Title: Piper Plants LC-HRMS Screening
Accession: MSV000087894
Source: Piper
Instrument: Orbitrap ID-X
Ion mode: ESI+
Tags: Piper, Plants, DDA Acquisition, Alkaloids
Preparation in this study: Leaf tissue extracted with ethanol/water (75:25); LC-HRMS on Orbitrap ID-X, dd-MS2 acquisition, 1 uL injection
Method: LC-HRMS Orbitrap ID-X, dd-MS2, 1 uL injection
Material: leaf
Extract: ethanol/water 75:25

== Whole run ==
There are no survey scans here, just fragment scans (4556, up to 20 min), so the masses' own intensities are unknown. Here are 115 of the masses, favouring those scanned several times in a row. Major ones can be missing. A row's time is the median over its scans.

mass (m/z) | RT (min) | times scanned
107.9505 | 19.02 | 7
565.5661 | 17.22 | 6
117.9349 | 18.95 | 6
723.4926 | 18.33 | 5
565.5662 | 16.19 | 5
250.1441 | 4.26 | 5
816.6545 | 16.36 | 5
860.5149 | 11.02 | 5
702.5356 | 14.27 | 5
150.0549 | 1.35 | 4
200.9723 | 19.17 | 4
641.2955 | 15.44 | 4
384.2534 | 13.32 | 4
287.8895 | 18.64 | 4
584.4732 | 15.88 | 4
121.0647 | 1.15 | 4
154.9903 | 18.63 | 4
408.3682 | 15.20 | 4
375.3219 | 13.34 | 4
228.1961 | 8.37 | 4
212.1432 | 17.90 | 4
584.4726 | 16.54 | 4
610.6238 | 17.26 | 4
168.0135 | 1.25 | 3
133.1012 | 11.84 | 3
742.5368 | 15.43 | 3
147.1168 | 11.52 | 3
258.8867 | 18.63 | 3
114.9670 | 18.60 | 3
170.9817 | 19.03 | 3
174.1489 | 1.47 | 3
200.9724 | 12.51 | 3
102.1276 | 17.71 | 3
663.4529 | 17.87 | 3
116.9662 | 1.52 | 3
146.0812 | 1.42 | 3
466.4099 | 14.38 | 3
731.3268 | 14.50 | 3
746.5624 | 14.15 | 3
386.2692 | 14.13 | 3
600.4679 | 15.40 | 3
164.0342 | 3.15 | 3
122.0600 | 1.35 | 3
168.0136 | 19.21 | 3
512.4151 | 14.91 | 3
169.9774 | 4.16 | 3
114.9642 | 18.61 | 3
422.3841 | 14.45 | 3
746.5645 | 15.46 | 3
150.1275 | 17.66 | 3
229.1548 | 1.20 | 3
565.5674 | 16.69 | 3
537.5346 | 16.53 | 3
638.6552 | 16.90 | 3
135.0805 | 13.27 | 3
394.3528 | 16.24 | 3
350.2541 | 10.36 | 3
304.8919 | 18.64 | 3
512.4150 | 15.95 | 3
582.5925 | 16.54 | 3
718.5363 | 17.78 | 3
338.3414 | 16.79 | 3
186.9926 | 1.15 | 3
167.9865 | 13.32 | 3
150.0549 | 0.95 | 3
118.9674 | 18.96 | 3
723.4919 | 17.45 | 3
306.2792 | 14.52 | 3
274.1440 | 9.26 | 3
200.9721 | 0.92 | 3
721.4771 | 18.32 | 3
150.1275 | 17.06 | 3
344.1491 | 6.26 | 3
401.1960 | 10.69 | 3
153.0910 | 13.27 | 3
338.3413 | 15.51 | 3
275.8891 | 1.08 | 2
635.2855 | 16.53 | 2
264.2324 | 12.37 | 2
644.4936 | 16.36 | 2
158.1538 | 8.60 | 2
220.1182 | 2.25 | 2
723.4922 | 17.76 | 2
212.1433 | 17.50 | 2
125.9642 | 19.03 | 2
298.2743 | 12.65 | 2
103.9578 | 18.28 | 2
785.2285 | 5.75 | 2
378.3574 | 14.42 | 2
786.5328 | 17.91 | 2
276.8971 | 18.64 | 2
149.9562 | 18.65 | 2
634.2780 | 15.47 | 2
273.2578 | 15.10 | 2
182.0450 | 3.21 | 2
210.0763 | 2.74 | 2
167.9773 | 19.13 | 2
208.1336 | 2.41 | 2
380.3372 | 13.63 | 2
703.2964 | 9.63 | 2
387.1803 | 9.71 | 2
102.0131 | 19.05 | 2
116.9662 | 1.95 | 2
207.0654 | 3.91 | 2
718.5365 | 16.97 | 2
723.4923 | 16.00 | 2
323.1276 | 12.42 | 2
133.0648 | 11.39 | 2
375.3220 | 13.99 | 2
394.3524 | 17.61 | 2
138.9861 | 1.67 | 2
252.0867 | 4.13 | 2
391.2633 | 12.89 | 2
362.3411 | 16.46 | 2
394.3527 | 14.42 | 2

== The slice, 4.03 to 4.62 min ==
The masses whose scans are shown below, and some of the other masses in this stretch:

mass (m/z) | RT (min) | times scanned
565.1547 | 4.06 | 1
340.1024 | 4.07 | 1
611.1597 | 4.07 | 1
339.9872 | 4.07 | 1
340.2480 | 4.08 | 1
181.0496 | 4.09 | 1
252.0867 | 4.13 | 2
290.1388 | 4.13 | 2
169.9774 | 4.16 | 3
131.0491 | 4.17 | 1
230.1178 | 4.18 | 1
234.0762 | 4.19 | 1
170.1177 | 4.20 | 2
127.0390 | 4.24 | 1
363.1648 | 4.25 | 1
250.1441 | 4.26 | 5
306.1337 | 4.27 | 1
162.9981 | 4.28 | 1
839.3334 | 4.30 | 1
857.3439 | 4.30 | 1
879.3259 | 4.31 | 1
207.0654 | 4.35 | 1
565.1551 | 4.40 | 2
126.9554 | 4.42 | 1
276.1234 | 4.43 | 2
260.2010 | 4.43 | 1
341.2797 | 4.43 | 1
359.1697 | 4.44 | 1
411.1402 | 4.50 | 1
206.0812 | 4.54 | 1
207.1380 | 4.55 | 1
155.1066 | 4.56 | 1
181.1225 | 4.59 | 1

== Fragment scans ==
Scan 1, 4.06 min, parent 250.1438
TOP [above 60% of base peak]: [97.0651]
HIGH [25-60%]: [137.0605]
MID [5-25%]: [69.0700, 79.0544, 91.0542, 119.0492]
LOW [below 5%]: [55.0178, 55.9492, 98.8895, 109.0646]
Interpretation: The ion is C14H20NO3+.
Assigned peaks:
119.0492 C8H7O+
97.0651 C6H9O+
91.0542 C7H7+
79.0544 C6H7+
69.0700 C5H9+

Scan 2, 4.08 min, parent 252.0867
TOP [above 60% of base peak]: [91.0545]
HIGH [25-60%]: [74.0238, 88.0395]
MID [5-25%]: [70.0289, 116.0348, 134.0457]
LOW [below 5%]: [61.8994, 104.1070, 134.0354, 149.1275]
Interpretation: C12H13NO5, seen as [M+H]+. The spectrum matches Phenylacetylaspartic acid, O=C(O)CC(NC(=O)Cc1ccccc1)C(=O)O (MSI level 2).
Assigned peaks:
116.0348 C4H6NO3+
91.0545 C7H7+ benzyl/tropylium
88.0395 C3H6NO2+
74.0238 C2H4NO2+
70.0289 C3H4NO+

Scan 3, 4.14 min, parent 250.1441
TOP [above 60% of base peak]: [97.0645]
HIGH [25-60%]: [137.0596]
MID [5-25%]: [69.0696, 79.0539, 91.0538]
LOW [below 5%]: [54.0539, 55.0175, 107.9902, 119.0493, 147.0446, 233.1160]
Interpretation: The ion is C14H20NO3+.
Assigned peaks:
233.1160 C14H17O3+
137.0596 C8H9O2+
119.0493 C8H7O+
97.0645 C6H9O+
91.0538 C7H7+
79.0539 C6H7+
69.0696 C5H9+

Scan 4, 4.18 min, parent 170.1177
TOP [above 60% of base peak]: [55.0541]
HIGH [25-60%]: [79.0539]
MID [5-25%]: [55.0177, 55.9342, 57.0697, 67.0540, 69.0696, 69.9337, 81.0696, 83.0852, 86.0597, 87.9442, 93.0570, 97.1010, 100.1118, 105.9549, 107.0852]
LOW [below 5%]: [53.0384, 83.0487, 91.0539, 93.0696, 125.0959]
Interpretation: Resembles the [M+H-H2O]+ spectrum of Azelaic acid (O=C(O)CCCCCCCC(=O)O, m/z 171.1016); the precursor differs by +HN -O. Ion formula C9H16NO2+. The scaffold is a hypothesis.
Assigned peaks:
125.0959 C8H13O+
107.0852 C8H11+
100.1118 C6H14N+
97.1010 C7H13+
93.0696 C7H9+
91.0539 C7H7+
86.0597 C4H8NO+
83.0852 C6H11+
83.0487 C5H7O+
81.0696 C6H9+
79.0539 C6H7+
69.0696 C5H9+
67.0540 C5H7+
55.0541 C4H7+
55.0177 C3H3O+
53.0384 C4H5+

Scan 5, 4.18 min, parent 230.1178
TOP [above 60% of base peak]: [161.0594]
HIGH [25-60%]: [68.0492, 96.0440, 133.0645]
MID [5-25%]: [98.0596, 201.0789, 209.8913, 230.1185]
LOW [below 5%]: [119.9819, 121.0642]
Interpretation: Ion C14H16NO2+, likely [M+H]+ of C14H15NO2; structure open. Likely class: Cinnamic acids and derivatives.
Assigned peaks:
230.1185 C14H16NO2+ precursor
161.0594 C10H9O2+
133.0645 C9H9O+
121.0642 C8H9O+
98.0596 C5H8NO+
96.0440 C5H6NO+
68.0492 C4H6N+
Possible structures for C14H15NO2 [M+H]+ (probability):
COc1ccc(C=CC(=O)N2CC=CC2)cc1 (in silico) 0.10
other 0.90

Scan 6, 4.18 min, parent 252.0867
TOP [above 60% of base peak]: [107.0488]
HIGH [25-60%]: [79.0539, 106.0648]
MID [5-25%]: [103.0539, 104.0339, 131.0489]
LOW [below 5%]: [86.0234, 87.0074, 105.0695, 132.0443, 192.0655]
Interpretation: Ion C12H14NO5+, likely [M+H]+ of C12H13NO5; structure open. Likely class: Phenylpropanoic acids.
Assigned peaks:
131.0489 C9H7O+
107.0488 C7H7O+
106.0648 C7H8N+
104.0339 C3H6NO3+
103.0539 C8H7+
79.0539 C6H7+
Possible structures for C12H13NO5 [M+H]+ (probability):
O=C(O)CC(=O)NC(CC(=O)O)c1ccccc1 (in silico) 0.22
other 0.78

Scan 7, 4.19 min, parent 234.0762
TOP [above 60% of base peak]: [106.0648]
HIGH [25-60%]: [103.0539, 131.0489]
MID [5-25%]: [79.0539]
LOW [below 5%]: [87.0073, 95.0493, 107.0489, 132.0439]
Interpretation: Ion C12H12NO4+, likely [M+H]+ of C12H11NO4; structure open.
Assigned peaks:
132.0439 C8H6NO+
131.0489 C9H7O+
106.0648 C7H8N+
103.0539 C8H7+
79.0539 C6H7+

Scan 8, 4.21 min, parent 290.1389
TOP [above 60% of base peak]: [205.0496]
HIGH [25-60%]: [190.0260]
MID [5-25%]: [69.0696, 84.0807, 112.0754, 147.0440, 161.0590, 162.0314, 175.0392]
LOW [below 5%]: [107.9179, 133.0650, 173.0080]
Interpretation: [M+H]+ of C16H19NO4; a weak lead is COc1cc2c(cc1C=CC(=O)N1CCCCC1)OCO2 or something close to it.
Assigned peaks:
205.0496 C11H9O4+
190.0260 C10H6O4+•
175.0392 C10H7O3+
161.0590 C10H9O2+
147.0440 C9H7O2+
133.0650 C9H9O+
112.0754 C6H10NO+
84.0807 C5H10N+
69.0696 C5H9+
Possible structures for C16H19NO4 [M+H]+ (probability):
COc1cc2c(cc1C=CC(=O)N1CCCCC1)OCO2 0.40
COc1cc(C=CC(=O)N2CCCCC2)cc2c1OCO2 0.04
other 0.56

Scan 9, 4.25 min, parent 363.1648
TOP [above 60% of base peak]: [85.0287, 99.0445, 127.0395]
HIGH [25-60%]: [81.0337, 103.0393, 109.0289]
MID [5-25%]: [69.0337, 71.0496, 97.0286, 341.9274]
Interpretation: The ion is C16H27O9+.
Assigned peaks:
127.0395 C6H7O3+
109.0289 C6H5O2+
103.0393 C4H7O3+
99.0445 C5H7O2+
97.0286 C5H5O2+
85.0287 C4H5O2+
81.0337 C5H5O+
71.0496 C4H7O+
69.0337 C4H5O+

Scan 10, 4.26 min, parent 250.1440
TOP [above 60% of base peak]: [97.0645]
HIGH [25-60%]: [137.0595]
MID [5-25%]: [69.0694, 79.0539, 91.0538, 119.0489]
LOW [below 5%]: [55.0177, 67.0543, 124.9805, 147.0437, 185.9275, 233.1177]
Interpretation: The ion is C14H20NO3+.
Assigned peaks:
233.1177 C14H17O3+
137.0595 C8H9O2+
119.0489 C8H7O+
97.0645 C6H9O+
91.0538 C7H7+
79.0539 C6H7+
69.0694 C5H9+
55.0177 C3H3O+

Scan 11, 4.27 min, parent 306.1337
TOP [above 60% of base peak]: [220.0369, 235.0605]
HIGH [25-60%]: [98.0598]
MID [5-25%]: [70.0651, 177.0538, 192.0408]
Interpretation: The ion is C16H20NO5+.
Assigned peaks:
235.0605 C12H11O5+
220.0369 C11H8O5+•
177.0538 C10H9O3+
98.0598 C5H8NO+
70.0651 C4H8N+

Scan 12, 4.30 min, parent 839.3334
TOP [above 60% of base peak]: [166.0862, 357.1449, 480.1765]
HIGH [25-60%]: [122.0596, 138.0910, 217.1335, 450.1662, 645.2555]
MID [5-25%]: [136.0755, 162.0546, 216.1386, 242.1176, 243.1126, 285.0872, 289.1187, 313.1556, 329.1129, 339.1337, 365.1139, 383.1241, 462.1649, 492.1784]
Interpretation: Ion C41H51N4O15+, likely [M+H]+ of C41H50N4O15; structure open. Likely class: Tetrapyrroles and derivatives.
Assigned peaks:
492.1784 C31H26NO5+
480.1765 C25H26N3O7+
462.1649 C25H24N3O6+
357.1449 C19H21N2O5+
339.1337 C19H19N2O4+
329.1129 C17H17N2O5+
313.1556 C21H19N3+•
289.1187 C15H17N2O4+
285.0872 C15H13N2O4+
243.1126 C14H15N2O2+
242.1176 C15H16NO2+
217.1335 C13H17N2O+
216.1386 C14H18NO+
166.0862 C9H12NO2+
162.0546 C9H8NO2+
138.0910 C8H12NO+
136.0755 C8H10NO+
122.0596 C7H8NO+
Possible structures for C41H50N4O15 [M+H]+ (probability):
Ep-PxB-2, COC(=O)C1C(=O)c2c([nH]c(Cc3[nH]c(C=O)c(C)c3CCOC3OC(CO)C(O)C(O)C3O)c2C)C1c1[nH]c(C=C2NC(=O)C(C(O)CO)=C2C)c(C)c1CCC(=O)O 0.11
other 0.89

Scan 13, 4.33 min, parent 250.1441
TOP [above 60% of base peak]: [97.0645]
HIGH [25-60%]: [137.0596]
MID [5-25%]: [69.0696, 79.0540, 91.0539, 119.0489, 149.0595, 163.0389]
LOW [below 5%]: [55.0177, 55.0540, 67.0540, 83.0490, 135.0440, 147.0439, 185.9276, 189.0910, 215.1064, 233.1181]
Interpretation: The ion is C14H20NO3+.
Assigned peaks:
163.0389 C9H7O3+
149.0595 C9H9O2+
137.0596 C8H9O2+
119.0489 C8H7O+
97.0645 C6H9O+
91.0539 C7H7+
79.0540 C6H7+
69.0696 C5H9+

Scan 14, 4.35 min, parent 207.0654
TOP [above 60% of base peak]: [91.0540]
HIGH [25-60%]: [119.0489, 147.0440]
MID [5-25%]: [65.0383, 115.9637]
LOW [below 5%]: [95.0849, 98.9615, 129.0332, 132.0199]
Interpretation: The ion is C11H11O4+. Likely class: Cinnamic acids and derivatives.
Assigned peaks:
147.0440 C9H7O2+
129.0332 C9H5O+
119.0489 C8H7O+
91.0540 C7H7+
65.0383 C5H5+

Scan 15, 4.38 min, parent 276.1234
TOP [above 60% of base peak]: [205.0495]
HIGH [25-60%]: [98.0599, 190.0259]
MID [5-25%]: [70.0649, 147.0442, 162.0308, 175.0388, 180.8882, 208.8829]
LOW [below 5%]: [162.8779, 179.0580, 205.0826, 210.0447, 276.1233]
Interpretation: Ion C15H18NO4+, likely [M+H]+ of C15H17NO4; structure open.
Assigned peaks:
276.1233 C15H18NO4+ precursor
205.0495 C11H9O4+
190.0259 C10H6O4+•
175.0388 C10H7O3+
147.0442 C9H7O2+
98.0599 C5H8NO+
70.0649 C4H8N+
Possible structures for C15H17NO4 [M+H]+ (probability):
COc1cc2c(cc1C=CC(=O)N1CCCC1)OCO2 0.49
COc1cc(C=CC(=O)N2CCCC2)cc2c1OCO2 0.05
other 0.46

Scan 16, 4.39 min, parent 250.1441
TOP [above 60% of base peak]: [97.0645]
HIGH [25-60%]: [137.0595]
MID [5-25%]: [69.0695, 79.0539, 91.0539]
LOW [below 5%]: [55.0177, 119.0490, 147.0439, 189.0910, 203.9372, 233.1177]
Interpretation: The ion is C14H20NO3+.
Assigned peaks:
137.0595 C8H9O2+
97.0645 C6H9O+
91.0539 C7H7+
79.0539 C6H7+
69.0695 C5H9+

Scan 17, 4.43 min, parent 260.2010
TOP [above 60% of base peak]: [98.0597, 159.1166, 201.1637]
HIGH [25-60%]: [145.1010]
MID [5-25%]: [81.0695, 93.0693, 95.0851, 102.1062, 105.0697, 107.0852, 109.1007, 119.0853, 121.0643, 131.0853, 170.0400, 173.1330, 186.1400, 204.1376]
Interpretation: The ion is C17H26NO+.
Assigned peaks:
204.1376 C13H18NO+
201.1637 C15H21+
173.1330 C13H17+
159.1166 C12H15+
145.1010 C11H13+
131.0853 C10H11+
121.0643 C8H9O+
119.0853 C9H11+
109.1007 C8H13+
107.0852 C8H11+
105.0697 C8H9+
98.0597 C5H8NO+
95.0851 C7H11+
93.0693 C7H9+
81.0695 C6H9+

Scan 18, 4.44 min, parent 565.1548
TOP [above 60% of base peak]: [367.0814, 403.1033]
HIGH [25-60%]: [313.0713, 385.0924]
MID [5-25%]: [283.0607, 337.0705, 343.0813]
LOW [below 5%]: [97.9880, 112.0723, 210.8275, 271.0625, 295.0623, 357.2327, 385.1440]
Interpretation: Ion C26H29O14+, likely [M+H]+ of C26H28O14; structure open. Likely class: Flavonoids.
Assigned peaks:
385.0924 C20H17O8+
367.0814 C20H15O7+
343.0813 C18H15O7+
337.0705 C19H13O6+
313.0713 C17H13O6+

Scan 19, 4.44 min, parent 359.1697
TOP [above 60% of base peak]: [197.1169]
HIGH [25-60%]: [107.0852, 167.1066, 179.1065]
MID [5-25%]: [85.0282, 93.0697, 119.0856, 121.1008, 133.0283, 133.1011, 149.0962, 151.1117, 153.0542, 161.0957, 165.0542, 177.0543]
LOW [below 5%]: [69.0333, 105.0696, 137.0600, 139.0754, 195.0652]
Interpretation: Ion C17H27O8+, likely [M+H]+ of C17H26O8; structure open.
Assigned peaks:
197.1169 C11H17O3+
195.0652 C10H11O4+
179.1065 C11H15O2+
177.0543 C10H9O3+
167.1066 C10H15O2+
165.0542 C9H9O3+
161.0957 C11H13O+
153.0542 C8H9O3+
151.1117 C10H15O+
149.0962 C10H13O+
133.1011 C10H13+
133.0283 C8H5O2+
121.1008 C9H13+
119.0856 C9H11+
107.0852 C8H11+
105.0696 C8H9+
93.0697 C7H9+
85.0282 C4H5O2+

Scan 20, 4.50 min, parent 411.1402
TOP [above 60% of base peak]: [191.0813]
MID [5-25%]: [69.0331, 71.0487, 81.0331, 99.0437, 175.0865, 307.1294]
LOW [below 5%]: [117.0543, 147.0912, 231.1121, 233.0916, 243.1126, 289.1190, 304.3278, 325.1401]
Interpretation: Ion C18H23N2O9+, likely [M+H]+ of C18H22N2O9; structure open. Likely class: Diazanaphthalenes.
Assigned peaks:
307.1294 C15H19N2O5+
191.0813 C10H11N2O2+
175.0865 C10H11N2O+
99.0437 C5H7O2+
81.0331 C5H5O+
71.0487 C4H7O+
69.0331 C4H5O+
Possible structures for C18H22N2O9 [M+H]+ (probability):
Cc1cc2[nH]c(=O)c(=O)n(CC(O)C(O)C(O)COC(=O)CC(=O)O)c2cc1C (in silico) 0.19
other 0.81

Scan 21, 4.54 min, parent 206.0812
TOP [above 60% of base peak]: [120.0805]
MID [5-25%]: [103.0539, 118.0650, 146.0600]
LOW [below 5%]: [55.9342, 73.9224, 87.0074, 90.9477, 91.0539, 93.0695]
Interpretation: The ion is C11H12NO3+.
Assigned peaks:
146.0600 C9H8NO+
120.0805 C8H10N+
118.0650 C8H8N+
103.0539 C8H7+
93.0695 C7H9+
Possible structures for C11H11NO3 [M+H]+ (probability):
3-(2,3-dihydroindol-1-yl)-3-oxopropanoic acid, O=C(O)CC(=O)N1CCc2ccccc21 0.12
O=C(O)CC(=O)NC=Cc1ccccc1 (in silico) 0.03
other 0.85

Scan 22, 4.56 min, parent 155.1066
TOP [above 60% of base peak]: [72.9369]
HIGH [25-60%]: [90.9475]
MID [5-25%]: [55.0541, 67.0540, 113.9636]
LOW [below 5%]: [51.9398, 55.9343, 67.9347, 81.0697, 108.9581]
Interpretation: Ion C9H15O2+, likely [M+H]+ of C9H14O2; structure open. Some main peaks are unassigned, so the spectrum may be mixed.

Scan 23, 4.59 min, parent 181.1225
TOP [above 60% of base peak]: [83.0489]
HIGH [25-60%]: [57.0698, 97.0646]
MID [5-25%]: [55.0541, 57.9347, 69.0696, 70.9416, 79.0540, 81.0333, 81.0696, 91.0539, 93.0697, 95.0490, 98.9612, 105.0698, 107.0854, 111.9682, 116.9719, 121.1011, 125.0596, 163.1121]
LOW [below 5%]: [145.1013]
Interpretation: Ion C11H17O2+, likely [M+H]+ of C11H16O2; structure open.
Assigned peaks:
163.1121 C11H15O+
145.1013 C11H13+
125.0596 C7H9O2+
121.1011 C9H13+
107.0854 C8H11+
105.0698 C8H9+
97.0646 C6H9O+
95.0490 C6H7O+
93.0697 C7H9+
91.0539 C7H7+
83.0489 C5H7O+
81.0696 C6H9+
81.0333 C5H5O+
79.0540 C6H7+
69.0696 C5H9+
57.0698 C4H9+
55.0541 C4H7+

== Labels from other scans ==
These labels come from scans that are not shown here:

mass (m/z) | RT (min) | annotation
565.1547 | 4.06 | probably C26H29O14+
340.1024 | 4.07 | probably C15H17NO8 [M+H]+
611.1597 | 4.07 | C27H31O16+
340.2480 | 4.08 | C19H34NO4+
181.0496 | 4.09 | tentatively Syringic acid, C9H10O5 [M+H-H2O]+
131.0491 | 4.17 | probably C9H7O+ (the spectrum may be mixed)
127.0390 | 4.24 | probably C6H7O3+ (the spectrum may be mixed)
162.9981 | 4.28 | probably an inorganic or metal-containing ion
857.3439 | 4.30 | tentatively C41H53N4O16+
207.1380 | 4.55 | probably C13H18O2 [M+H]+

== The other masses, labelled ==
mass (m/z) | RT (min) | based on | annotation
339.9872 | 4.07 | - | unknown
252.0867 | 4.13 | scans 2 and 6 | putatively Phenylacetylaspartic acid, C12H13NO5 [M+H]+
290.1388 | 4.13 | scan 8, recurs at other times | tentatively COc1cc2c(cc1C=CC(=O)N1CCCCC1)OCO2 or an isomer, C16H19NO4 [M+H]+ (perhaps background, or a peak's tail)
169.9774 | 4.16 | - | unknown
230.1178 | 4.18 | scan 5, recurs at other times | probably C14H15NO2 [M+H]+ (perhaps background, or a peak's tail)
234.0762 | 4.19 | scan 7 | probably C12H11NO4 [M+H]+
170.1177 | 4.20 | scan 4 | C9H16NO2+
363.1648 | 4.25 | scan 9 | C16H27O9+
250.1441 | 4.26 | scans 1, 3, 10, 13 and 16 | C14H20NO3+
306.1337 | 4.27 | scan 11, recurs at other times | C16H20NO5+ (perhaps background, or a peak's tail)
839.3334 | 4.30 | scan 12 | probably C41H50N4O15 [M+H]+
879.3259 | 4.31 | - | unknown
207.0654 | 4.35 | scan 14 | C11H11O4+
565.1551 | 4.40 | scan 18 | probably C26H28O14 [M+H]+
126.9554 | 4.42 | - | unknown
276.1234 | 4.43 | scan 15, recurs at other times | probably C15H17NO4 [M+H]+ (perhaps background, or a peak's tail)
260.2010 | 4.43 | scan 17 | C17H26NO+
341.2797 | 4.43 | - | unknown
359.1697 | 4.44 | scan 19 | probably C17H26O8 [M+H]+
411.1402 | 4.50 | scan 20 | probably C18H22N2O9 [M+H]+
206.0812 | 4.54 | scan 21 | C11H12NO3+
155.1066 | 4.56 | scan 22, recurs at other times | probably C9H14O2 [M+H]+ (the spectrum may be mixed) (perhaps background, or a peak's tail)
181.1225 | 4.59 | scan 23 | probably C11H16O2 [M+H]+